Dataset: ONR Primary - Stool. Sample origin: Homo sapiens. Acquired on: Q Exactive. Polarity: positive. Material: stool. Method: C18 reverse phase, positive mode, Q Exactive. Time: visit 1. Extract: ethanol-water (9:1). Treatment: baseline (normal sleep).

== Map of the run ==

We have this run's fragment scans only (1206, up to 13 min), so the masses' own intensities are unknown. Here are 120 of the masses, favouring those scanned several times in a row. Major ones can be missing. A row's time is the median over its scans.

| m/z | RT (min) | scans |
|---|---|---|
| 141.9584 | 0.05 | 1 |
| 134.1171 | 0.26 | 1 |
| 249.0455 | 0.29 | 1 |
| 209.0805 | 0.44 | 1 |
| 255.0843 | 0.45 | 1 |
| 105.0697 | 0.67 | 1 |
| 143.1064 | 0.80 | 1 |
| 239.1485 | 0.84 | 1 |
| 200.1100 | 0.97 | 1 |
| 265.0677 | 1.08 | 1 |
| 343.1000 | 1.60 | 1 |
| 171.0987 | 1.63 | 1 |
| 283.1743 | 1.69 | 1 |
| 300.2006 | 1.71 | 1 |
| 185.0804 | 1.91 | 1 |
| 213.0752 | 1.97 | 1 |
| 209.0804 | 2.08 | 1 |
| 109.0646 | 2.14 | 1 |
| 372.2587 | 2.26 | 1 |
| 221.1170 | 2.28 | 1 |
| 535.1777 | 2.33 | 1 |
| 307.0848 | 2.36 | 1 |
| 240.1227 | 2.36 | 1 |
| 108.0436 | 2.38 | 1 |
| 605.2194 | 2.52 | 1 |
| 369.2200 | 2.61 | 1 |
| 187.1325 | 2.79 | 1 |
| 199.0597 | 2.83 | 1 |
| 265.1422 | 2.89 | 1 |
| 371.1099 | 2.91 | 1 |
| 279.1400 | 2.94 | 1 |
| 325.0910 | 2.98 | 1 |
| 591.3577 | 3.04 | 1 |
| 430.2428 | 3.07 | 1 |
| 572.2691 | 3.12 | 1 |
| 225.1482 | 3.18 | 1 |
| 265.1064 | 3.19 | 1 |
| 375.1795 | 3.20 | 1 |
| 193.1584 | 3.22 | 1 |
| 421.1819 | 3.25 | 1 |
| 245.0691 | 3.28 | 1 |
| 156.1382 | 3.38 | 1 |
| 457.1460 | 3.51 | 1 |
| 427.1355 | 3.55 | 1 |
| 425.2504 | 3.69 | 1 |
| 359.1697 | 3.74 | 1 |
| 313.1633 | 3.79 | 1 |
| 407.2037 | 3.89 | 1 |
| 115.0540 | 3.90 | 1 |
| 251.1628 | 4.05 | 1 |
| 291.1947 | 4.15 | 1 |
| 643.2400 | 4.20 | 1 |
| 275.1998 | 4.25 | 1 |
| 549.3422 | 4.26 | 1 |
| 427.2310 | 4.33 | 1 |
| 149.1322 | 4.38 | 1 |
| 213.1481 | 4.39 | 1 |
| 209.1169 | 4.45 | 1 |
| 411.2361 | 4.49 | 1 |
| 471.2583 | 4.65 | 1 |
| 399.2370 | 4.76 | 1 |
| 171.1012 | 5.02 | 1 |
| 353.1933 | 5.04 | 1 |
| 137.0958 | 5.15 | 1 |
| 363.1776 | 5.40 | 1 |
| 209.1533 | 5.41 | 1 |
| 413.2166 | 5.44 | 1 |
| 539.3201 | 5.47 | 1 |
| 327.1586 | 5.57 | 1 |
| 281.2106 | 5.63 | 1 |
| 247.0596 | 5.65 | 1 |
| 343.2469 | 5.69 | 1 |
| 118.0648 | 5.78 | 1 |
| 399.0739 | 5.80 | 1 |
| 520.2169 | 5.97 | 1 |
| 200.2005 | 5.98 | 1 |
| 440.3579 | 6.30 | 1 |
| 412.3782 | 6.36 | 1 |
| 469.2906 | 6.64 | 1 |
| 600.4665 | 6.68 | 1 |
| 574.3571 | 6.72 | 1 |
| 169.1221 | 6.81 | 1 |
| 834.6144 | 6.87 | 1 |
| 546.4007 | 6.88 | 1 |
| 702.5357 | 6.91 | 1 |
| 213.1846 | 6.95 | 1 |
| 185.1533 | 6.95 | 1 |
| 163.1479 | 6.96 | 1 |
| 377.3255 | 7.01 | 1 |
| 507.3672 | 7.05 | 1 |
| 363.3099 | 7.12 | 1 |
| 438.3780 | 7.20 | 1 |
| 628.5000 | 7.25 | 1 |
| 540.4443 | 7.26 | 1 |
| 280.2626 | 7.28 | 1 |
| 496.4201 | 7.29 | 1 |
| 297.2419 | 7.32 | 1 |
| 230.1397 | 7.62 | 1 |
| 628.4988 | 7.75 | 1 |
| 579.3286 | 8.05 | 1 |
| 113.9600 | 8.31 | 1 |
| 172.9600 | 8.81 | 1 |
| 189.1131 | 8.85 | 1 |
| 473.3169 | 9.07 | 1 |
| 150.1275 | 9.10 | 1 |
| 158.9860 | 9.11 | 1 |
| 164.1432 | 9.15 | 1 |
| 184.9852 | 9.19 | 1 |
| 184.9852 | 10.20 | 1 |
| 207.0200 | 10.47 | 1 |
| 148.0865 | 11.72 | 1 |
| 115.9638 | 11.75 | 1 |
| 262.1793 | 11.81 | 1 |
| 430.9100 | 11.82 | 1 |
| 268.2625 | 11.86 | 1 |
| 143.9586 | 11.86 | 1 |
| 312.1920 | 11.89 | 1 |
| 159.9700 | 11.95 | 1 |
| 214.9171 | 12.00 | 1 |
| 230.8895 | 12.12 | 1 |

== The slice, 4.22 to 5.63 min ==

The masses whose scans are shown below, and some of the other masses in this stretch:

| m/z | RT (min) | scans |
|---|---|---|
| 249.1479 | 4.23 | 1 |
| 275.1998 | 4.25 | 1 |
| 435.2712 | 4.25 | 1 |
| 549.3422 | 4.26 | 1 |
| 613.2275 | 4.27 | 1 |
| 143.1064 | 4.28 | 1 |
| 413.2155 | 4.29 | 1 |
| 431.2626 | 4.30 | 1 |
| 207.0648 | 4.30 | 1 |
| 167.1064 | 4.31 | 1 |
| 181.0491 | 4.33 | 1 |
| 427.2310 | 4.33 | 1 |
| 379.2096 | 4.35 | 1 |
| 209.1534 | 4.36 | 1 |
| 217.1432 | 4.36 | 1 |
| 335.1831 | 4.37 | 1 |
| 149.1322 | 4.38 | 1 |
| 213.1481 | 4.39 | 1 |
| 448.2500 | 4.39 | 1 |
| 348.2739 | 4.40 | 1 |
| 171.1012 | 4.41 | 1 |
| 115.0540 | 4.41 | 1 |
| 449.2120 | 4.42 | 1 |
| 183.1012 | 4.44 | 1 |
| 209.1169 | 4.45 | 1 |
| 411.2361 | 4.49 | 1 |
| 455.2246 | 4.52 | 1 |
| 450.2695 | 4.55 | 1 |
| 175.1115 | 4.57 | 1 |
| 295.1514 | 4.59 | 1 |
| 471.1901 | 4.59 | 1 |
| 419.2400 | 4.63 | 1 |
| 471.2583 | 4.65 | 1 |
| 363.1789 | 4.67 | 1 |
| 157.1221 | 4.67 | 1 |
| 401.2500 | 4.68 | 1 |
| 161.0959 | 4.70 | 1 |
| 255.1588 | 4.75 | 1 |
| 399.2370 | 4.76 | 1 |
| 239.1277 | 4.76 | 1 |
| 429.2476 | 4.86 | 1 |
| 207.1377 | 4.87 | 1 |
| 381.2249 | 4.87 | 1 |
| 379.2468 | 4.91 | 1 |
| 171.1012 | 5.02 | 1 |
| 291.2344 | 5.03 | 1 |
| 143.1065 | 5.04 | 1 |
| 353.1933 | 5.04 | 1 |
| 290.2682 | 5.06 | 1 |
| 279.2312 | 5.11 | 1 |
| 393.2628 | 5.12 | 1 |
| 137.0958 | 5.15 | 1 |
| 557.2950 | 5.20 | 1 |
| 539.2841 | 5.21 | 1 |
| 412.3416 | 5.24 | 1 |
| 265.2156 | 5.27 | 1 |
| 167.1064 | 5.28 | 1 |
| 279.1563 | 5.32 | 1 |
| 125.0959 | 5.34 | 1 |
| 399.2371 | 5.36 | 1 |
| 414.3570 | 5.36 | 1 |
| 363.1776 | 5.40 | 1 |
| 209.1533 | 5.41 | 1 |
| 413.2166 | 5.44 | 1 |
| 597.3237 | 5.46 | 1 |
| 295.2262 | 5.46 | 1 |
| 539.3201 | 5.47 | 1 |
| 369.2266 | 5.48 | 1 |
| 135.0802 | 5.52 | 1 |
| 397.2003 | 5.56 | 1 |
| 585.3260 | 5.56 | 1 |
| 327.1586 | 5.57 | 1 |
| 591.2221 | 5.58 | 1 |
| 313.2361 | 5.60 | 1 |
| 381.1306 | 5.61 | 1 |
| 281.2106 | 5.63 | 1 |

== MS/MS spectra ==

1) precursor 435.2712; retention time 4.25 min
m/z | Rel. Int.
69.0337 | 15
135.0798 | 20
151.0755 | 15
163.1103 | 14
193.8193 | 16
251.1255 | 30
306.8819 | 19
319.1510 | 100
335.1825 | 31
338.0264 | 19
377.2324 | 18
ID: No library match. No confident formula. Fragments with one fitting formula: 151.0755 C9H11O2+, 69.0337 C4H5O+.

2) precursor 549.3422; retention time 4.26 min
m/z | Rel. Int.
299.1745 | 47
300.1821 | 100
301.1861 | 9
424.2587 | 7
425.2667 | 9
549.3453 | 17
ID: Likely formula C32H44N4O4 ([M+H]+, ion C32H45N4O4+). Likely class: Tetrapyrroles and derivatives. A better scan would help confirm this.
Fragment ions:
- 549.3453: precursor
- 424.2587: C25H34N3O3+
- 300.1821: C18H24N2O2+•
- 299.1745: C18H23N2O2+

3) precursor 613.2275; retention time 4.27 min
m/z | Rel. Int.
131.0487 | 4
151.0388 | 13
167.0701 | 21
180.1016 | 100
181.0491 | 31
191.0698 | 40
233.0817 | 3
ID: Ion formula probably C32H37O12+. Likely class: Furanoid lignans.
Fragment ions:
- 191.0698: C11H11O3+
- 181.0491: C9H9O4+
- 167.0701: C9H11O3+
- 151.0388: C8H7O3+

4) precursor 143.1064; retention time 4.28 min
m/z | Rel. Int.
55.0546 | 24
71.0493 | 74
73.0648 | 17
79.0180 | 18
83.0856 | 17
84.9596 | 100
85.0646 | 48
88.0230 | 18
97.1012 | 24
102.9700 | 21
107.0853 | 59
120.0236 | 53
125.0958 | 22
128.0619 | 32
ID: The ion is C8H15O2+.
Fragment ions:
- 125.0958: C8H13O+
- 107.0853: C8H11+
- 97.1012: C7H13+
- 85.0646: C5H9O+
- 83.0856: C6H11+
- 73.0648: C4H9O+
- 71.0493: C4H7O+
- 55.0546: C4H7+

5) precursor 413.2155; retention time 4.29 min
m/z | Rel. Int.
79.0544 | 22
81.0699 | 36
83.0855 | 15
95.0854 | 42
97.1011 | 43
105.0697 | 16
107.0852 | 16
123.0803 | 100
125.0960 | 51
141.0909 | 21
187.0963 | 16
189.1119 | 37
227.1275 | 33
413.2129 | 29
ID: Ion formula probably C21H33O8+. This ion alone may not settle the call.
Fragment ions:
- 413.2129: precursor
- 227.1275: C12H19O4+
- 189.1119: C9H17O4+
- 187.0963: C9H15O4+
- 141.0909: C8H13O2+
- 125.0960: C8H13O+
- 123.0803: C8H11O+
- 107.0852: C8H11+
- 105.0697: C8H9+
- 97.1011: C7H13+
- 95.0854: C7H11+
- 83.0855: C6H11+
- 81.0699: C6H9+
- 79.0544: C6H7+

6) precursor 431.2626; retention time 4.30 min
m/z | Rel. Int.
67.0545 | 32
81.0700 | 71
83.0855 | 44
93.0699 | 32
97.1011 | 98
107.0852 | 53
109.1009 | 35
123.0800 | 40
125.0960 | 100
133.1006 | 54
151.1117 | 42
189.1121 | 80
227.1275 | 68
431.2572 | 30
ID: Ion formula probably C22H39O8+.
Fragment ions:
- 227.1275: C12H19O4+
- 189.1121: C9H17O4+
- 151.1117: C10H15O+
- 133.1006: C10H13+
- 125.0960: C8H13O+
- 123.0800: C8H11O+
- 109.1009: C8H13+
- 107.0852: C8H11+
- 97.1011: C7H13+
- 93.0699: C7H9+
- 83.0855: C6H11+
- 81.0700: C6H9+
- 67.0545: C5H7+

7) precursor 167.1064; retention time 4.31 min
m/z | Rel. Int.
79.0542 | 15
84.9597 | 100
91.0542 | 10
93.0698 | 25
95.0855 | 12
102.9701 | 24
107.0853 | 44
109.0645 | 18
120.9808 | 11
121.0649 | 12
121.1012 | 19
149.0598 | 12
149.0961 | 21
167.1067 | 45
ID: Likely formula C10H14O2 ([M+H]+, ion C10H15O2+).
Fragment ions:
- 167.1067: precursor
- 149.0961: C10H13O+
- 121.1012: C9H13+
- 121.0649: C8H9O+
- 109.0645: C7H9O+
- 107.0853: C8H11+
- 95.0855: C7H11+
- 93.0698: C7H9+
- 91.0542: C7H7+
- 79.0542: C6H7+

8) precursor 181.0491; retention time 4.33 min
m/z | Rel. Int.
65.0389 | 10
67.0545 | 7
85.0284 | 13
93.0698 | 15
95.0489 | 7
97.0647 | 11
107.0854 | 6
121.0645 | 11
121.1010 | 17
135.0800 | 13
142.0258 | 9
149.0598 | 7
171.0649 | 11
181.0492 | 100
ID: The ion is C9H9O4+.
Fragment ions:
- 181.0492: precursor
- 142.0258: C6H6O4+•
- 97.0647: C6H9O+
- 95.0489: C6H7O+
- 93.0698: C7H9+
- 85.0284: C4H5O2+
- 67.0545: C5H7+
- 65.0389: C5H5+

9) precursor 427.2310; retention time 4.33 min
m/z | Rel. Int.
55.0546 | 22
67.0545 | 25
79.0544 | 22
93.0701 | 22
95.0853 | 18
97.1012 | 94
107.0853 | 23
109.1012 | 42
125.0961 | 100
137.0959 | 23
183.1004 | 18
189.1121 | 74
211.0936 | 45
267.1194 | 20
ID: Ion formula probably C20H36NaO8+. A better scan would help confirm this.
Fragment ions:
- 267.1194: C12H20NaO5+
- 211.0936: C9H16NaO4+
- 189.1121: C9H17O4+
- 183.1004: C10H15O3+
- 137.0959: C9H13O+
- 125.0961: C8H13O+
- 109.1012: C8H13+
- 107.0853: C8H11+
- 97.1012: C7H13+
- 95.0853: C7H11+
- 93.0701: C7H9+
- 79.0544: C6H7+
- 67.0545: C5H7+
- 55.0546: C4H7+

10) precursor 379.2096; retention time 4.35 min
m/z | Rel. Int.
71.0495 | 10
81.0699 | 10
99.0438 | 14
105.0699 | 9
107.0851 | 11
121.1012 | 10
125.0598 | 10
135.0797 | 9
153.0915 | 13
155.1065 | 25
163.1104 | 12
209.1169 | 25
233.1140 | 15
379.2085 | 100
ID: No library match. No confident formula. Fragments with one fitting formula: 155.1065 C9H15O2+, 125.0598 C7H9O2+, 121.1012 C9H13+, 107.0851 C8H11+, 105.0699 C8H9+, 99.0438 C5H7O2+, 81.0699 C6H9+, 71.0495 C4H7O+.

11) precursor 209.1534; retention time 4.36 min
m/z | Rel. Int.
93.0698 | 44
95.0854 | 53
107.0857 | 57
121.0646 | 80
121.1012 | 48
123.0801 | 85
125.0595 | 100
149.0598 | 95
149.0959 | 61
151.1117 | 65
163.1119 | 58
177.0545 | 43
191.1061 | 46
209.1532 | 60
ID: Likely formula C13H20O2 ([M+H]+, ion C13H21O2+).
Fragment ions:
- 209.1532: precursor
- 163.1119: C11H15O+
- 151.1117: C10H15O+
- 149.0959: C10H13O+
- 125.0595: C7H9O2+
- 123.0801: C8H11O+
- 121.1012: C9H13+
- 121.0646: C8H9O+
- 107.0857: C8H11+
- 95.0854: C7H11+
- 93.0698: C7H9+

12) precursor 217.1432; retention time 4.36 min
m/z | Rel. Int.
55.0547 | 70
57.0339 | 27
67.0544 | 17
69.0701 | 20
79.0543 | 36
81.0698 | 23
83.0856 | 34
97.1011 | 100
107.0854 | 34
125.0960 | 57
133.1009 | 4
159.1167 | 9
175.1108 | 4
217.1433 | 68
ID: Tentatively the lipid MG 8:0;O (C11H22O5, [M+H-H2O]+).
Fragment ions:
- 217.1433: precursor
- 133.1009: C10H13+
- 125.0960: C8H13O+
- 107.0854: C8H11+
- 97.1011: C7H13+
- 83.0856: C6H11+
- 81.0698: C6H9+
- 79.0543: C6H7+
- 69.0701: C5H9+
- 67.0544: C5H7+
- 57.0339: C3H5O+
- 55.0547: C4H7+

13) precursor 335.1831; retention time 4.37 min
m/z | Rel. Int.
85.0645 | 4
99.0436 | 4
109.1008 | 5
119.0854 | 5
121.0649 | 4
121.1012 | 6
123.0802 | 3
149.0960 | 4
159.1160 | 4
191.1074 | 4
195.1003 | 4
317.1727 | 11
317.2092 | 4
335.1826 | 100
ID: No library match. No confident formula. Mass differences fit H2O to 317.1727. Fragments with one fitting formula: 149.0960 C10H13O+, 123.0802 C8H11O+, 121.1012 C9H13+, 121.0649 C8H9O+, 119.0854 C9H11+, 109.1008 C8H13+, 99.0436 C5H7O2+, 85.0645 C5H9O+.

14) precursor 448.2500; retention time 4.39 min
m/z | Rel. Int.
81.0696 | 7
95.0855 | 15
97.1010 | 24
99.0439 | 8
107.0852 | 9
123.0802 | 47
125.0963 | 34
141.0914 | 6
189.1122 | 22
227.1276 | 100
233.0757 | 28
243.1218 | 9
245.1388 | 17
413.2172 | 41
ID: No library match. No confident formula. Fragments with one fitting formula: 125.0963 C8H13O+, 123.0802 C8H11O+, 107.0852 C8H11+, 99.0439 C5H7O2+, 97.1010 C7H13+, 95.0855 C7H11+, 81.0696 C6H9+.

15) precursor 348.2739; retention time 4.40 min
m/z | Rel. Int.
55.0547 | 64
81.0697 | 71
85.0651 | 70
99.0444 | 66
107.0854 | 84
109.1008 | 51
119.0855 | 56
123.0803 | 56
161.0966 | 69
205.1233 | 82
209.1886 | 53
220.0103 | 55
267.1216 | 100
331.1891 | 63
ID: Ion formula probably C18H38NO5+. A better scan would help confirm this.
Fragment ions:
- 161.0966: C11H13O+
- 123.0803: C8H11O+
- 119.0855: C9H11+
- 109.1008: C8H13+
- 107.0854: C8H11+
- 99.0444: C5H7O2+
- 85.0651: C5H9O+
- 81.0697: C6H9+
- 55.0547: C4H7+

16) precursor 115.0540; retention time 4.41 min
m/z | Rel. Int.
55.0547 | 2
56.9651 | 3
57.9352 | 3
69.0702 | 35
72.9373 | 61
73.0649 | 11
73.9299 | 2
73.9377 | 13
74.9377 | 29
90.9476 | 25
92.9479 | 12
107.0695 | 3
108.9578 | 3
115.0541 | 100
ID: Ion formula probably C9H7+. This ion alone may not settle the call. Much of the strong signal is not assigned to this ion.

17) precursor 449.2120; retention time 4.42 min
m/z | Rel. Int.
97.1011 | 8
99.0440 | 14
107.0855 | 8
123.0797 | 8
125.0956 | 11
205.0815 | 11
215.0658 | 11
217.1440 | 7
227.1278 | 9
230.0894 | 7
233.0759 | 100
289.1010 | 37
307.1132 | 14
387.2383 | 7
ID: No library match. No confident formula. Fragments with one fitting formula: 125.0956 C8H13O+, 107.0855 C8H11+, 99.0440 C5H7O2+, 97.1011 C7H13+.

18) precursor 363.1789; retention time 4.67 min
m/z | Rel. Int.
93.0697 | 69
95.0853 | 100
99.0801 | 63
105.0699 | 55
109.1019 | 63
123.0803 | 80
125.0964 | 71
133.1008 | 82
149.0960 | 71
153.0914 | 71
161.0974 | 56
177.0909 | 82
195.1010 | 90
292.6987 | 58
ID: Ion formula probably C20H27O6+.
Fragment ions:
- 195.1010: C11H15O3+
- 177.0909: C11H13O2+
- 153.0914: C9H13O2+
- 149.0960: C10H13O+
- 133.1008: C10H13+
- 125.0964: C8H13O+
- 123.0803: C8H11O+
- 109.1019: C8H13+
- 105.0699: C8H9+
- 99.0801: C6H11O+
- 95.0853: C7H11+
- 93.0697: C7H9+

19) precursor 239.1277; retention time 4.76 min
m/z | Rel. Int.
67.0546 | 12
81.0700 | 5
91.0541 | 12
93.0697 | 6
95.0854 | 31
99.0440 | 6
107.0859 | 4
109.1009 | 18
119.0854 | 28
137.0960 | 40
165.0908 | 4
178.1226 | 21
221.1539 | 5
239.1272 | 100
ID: The ion is C13H19O4+.
Fragment ions:
- 239.1272: precursor
- 165.0908: C10H13O2+
- 137.0960: C9H13O+
- 119.0854: C9H11+
- 109.1009: C8H13+
- 107.0859: C8H11+
- 99.0440: C5H7O2+
- 95.0854: C7H11+
- 93.0697: C7H9+
- 91.0541: C7H7+
- 81.0700: C6H9+
- 67.0546: C5H7+

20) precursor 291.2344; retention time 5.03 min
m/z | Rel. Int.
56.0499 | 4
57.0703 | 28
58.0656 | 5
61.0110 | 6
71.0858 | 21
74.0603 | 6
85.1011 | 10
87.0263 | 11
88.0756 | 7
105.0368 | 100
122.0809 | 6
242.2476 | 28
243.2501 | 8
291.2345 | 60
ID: Ion formula probably C16H35O2S+.
Fragment ions:
- 291.2345: precursor
- 105.0368: C4H9OS+
- 87.0263: C4H7S+
- 85.1011: C6H13+
- 71.0858: C5H11+
- 61.0110: C2H5S+
- 57.0703: C4H9+

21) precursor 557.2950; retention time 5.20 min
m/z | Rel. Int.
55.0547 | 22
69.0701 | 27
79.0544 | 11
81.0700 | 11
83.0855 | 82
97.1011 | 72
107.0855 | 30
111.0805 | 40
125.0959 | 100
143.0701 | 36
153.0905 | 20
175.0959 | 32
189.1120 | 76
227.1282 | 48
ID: The ion is C28H45O11+.
Fragment ions:
- 227.1282: C12H19O4+
- 189.1120: C9H17O4+
- 175.0959: C8H15O4+
- 153.0905: C9H13O2+
- 143.0701: C7H11O3+
- 125.0959: C8H13O+
- 111.0805: C7H11O+
- 107.0855: C8H11+
- 97.1011: C7H13+
- 83.0855: C6H11+
- 81.0700: C6H9+
- 79.0544: C6H7+
- 69.0701: C5H9+
- 55.0547: C4H7+

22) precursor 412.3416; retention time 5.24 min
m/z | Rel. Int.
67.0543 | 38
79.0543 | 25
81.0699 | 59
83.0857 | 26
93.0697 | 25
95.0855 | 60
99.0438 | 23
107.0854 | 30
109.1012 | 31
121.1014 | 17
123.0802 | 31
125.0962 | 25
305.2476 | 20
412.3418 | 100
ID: Ion formula probably C24H46NO4+.
Fragment ions:
- 412.3418: precursor
- 125.0962: C8H13O+
- 123.0802: C8H11O+
- 121.1014: C9H13+
- 109.1012: C8H13+
- 107.0854: C8H11+
- 99.0438: C5H7O2+
- 95.0855: C7H11+
- 93.0697: C7H9+
- 83.0857: C6H11+
- 81.0699: C6H9+
- 79.0543: C6H7+
- 67.0543: C5H7+

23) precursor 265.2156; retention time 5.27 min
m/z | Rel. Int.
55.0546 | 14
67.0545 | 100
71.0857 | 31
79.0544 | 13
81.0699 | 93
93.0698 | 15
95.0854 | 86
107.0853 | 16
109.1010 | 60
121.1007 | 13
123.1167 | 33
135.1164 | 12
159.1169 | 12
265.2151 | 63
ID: The ion is C17H29O2+.
Fragment ions:
- 265.2151: precursor
- 135.1164: C10H15+
- 123.1167: C9H15+
- 121.1007: C9H13+
- 109.1010: C8H13+
- 107.0853: C8H11+
- 95.0854: C7H11+
- 93.0698: C7H9+
- 81.0699: C6H9+
- 79.0544: C6H7+
- 71.0857: C5H11+
- 67.0545: C5H7+
- 55.0546: C4H7+

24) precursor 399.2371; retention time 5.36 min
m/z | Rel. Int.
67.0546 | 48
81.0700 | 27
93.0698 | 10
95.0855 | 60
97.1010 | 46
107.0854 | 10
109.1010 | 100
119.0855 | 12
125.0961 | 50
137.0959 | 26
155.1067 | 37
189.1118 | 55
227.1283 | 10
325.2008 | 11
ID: The ion is C21H35O7+.
Fragment ions:
- 325.2008: C18H29O5+
- 227.1283: C12H19O4+
- 189.1118: C9H17O4+
- 155.1067: C9H15O2+
- 137.0959: C9H13O+
- 125.0961: C8H13O+
- 119.0855: C9H11+
- 109.1010: C8H13+
- 107.0854: C8H11+
- 97.1010: C7H13+
- 95.0855: C7H11+
- 93.0698: C7H9+
- 81.0700: C6H9+
- 67.0546: C5H7+

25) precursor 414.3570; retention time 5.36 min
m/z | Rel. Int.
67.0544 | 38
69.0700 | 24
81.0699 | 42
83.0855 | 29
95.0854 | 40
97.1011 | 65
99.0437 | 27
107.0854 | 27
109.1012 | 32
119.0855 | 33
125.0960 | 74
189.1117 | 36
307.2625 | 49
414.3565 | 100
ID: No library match. Ranked ion formulas (unconfirmed): C24H48NO4+, score 0.83. Assuming C24H48NO4+: fragments: 189.1117 C9H17O4+, 125.0960 C8H13O+, 119.0855 C9H11+, 109.1012 C8H13+, 107.0854 C8H11+, 99.0437 C5H7O2+, 97.1011 C7H13+, 95.0854 C7H11+, 83.0855 C6H11+, 81.0699 C6H9+, 69.0700 C5H9+, 67.0544 C5H7+.

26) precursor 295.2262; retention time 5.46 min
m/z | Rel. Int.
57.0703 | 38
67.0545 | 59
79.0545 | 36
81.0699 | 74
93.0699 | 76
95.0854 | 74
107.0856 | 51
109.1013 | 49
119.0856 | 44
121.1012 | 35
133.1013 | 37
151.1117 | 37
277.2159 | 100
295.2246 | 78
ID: [M+H]+ of C18H30O3. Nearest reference: FA 18:3;O; the fit is partial. Compound class: fatty acid.
Fragment ions:
- 295.2246: precursor
- 277.2159: C18H29O2+
- 151.1117: C10H15O+
- 133.1013: C10H13+
- 121.1012: C9H13+
- 119.0856: C9H11+
- 109.1013: C8H13+
- 107.0856: C8H11+
- 95.0854: C7H11+
- 93.0699: C7H9+
- 81.0699: C6H9+
- 79.0545: C6H7+
- 67.0545: C5H7+
- 57.0703: C4H9+

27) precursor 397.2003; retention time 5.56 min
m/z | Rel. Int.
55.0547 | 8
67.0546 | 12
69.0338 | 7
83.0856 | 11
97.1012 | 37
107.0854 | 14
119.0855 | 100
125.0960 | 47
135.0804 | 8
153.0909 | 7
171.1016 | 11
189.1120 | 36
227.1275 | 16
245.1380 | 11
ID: The ion is best explained as C24H29O5+.
Fragment ions:
- 245.1380: C12H21O5+
- 227.1275: C12H19O4+
- 189.1120: C9H17O4+
- 171.1016: C9H15O3+
- 153.0909: C9H13O2+
- 135.0804: C9H11O+
- 125.0960: C8H13O+
- 119.0855: C9H11+
- 107.0854: C8H11+
- 97.1012: C7H13+
- 83.0856: C6H11+
- 69.0338: C4H5O+
- 67.0546: C5H7+
- 55.0547: C4H7+

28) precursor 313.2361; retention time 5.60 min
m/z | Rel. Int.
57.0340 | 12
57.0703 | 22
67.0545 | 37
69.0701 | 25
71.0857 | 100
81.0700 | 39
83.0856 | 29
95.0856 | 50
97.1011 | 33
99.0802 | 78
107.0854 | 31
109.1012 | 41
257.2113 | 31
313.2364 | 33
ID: The ion is C18H33O4+.
Fragment ions:
- 313.2364: precursor
- 257.2113: C15H29O3+
- 109.1012: C8H13+
- 107.0854: C8H11+
- 99.0802: C6H11O+
- 97.1011: C7H13+
- 95.0856: C7H11+
- 83.0856: C6H11+
- 81.0700: C6H9+
- 71.0857: C5H11+
- 69.0701: C5H9+
- 67.0545: C5H7+
- 57.0703: C4H9+
- 57.0340: C3H5O+
Chance of each structure:
- 9-hydroxy-9-(4-hydroxy-5-pentyloxolan-2-yl)nonanoic acid, CCCCCC1OC(C(O)CCCCCCCC(=O)O)CC1O as [M+H-H2O]+ 0.07
- CCCCCC1OC1CC1OC1CCCCCCCC(=O)O as [M+H]+ 0.05
- other 0.88

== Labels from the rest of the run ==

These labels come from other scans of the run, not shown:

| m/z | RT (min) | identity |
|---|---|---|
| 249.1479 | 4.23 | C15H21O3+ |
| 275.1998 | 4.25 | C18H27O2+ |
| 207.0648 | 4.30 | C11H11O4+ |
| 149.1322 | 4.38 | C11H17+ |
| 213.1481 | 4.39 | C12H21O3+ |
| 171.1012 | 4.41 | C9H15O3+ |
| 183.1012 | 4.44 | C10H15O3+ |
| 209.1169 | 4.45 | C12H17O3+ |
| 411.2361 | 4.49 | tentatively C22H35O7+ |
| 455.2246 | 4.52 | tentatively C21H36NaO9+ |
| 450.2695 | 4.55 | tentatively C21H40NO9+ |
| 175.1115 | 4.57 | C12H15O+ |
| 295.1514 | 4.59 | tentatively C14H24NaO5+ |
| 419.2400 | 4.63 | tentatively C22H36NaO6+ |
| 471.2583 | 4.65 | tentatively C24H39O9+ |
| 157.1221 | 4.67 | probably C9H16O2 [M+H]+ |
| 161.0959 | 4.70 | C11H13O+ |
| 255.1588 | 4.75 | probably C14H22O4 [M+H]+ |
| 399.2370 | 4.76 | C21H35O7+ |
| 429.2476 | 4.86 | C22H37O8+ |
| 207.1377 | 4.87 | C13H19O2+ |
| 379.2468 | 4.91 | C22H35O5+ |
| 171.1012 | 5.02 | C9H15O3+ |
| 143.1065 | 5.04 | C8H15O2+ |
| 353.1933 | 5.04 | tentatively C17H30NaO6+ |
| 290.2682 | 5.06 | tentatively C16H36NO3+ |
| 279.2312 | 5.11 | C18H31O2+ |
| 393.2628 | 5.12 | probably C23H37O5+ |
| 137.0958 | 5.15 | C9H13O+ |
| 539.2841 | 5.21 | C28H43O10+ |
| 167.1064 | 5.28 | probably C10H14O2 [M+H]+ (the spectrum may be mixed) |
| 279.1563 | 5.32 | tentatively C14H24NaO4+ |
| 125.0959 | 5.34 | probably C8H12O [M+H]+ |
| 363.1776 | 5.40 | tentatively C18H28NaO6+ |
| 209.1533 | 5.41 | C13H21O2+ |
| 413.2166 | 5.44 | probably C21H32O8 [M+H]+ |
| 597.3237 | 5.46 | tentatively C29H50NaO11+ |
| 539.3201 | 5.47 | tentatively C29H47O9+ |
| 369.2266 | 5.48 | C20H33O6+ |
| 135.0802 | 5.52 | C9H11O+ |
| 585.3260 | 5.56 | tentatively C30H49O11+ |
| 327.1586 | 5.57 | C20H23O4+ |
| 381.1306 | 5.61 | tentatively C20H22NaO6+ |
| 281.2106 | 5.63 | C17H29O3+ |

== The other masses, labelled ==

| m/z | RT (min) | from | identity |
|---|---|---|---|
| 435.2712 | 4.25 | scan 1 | not assigned |
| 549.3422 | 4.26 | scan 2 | probably C32H44N4O4 [M+H]+ |
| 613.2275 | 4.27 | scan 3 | tentatively C32H37O12+ |
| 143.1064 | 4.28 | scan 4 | C8H15O2+ |
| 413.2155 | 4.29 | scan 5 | tentatively C21H33O8+ |
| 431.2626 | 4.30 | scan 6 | tentatively C22H39O8+ |
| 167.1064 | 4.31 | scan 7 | probably C10H14O2 [M+H]+ |
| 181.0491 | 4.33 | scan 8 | C9H9O4+ |
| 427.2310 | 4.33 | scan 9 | tentatively C20H36NaO8+ |
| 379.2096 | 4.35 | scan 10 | not assigned |
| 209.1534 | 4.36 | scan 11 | probably C13H20O2 [M+H]+ |
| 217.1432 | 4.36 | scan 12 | tentatively MG 8:0;O, C11H22O5 [M+H-H2O]+ |
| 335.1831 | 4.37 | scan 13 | not assigned |
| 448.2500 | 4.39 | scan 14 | not assigned |
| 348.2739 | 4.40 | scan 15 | tentatively C18H38NO5+ |
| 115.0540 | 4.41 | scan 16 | tentatively C9H7+ (the spectrum may be mixed) |
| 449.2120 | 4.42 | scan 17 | not assigned |
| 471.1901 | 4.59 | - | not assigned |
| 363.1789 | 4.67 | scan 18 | tentatively C20H27O6+ |
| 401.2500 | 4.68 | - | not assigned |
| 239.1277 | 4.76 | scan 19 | C13H19O4+ |
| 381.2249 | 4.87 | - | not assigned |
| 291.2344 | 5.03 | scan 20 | tentatively C16H35O2S+ |
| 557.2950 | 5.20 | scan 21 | C28H45O11+ |
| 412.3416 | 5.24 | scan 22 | tentatively C24H46NO4+ |
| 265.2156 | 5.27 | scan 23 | C17H29O2+ |
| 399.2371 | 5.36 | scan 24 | C21H35O7+ |
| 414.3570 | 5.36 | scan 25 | not assigned |
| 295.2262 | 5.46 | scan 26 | tentatively FA 18:3;O or an isomer, C18H30O3 [M+H]+ |
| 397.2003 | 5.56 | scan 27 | C24H29O5+ |
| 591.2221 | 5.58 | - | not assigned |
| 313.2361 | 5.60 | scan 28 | C18H33O4+ |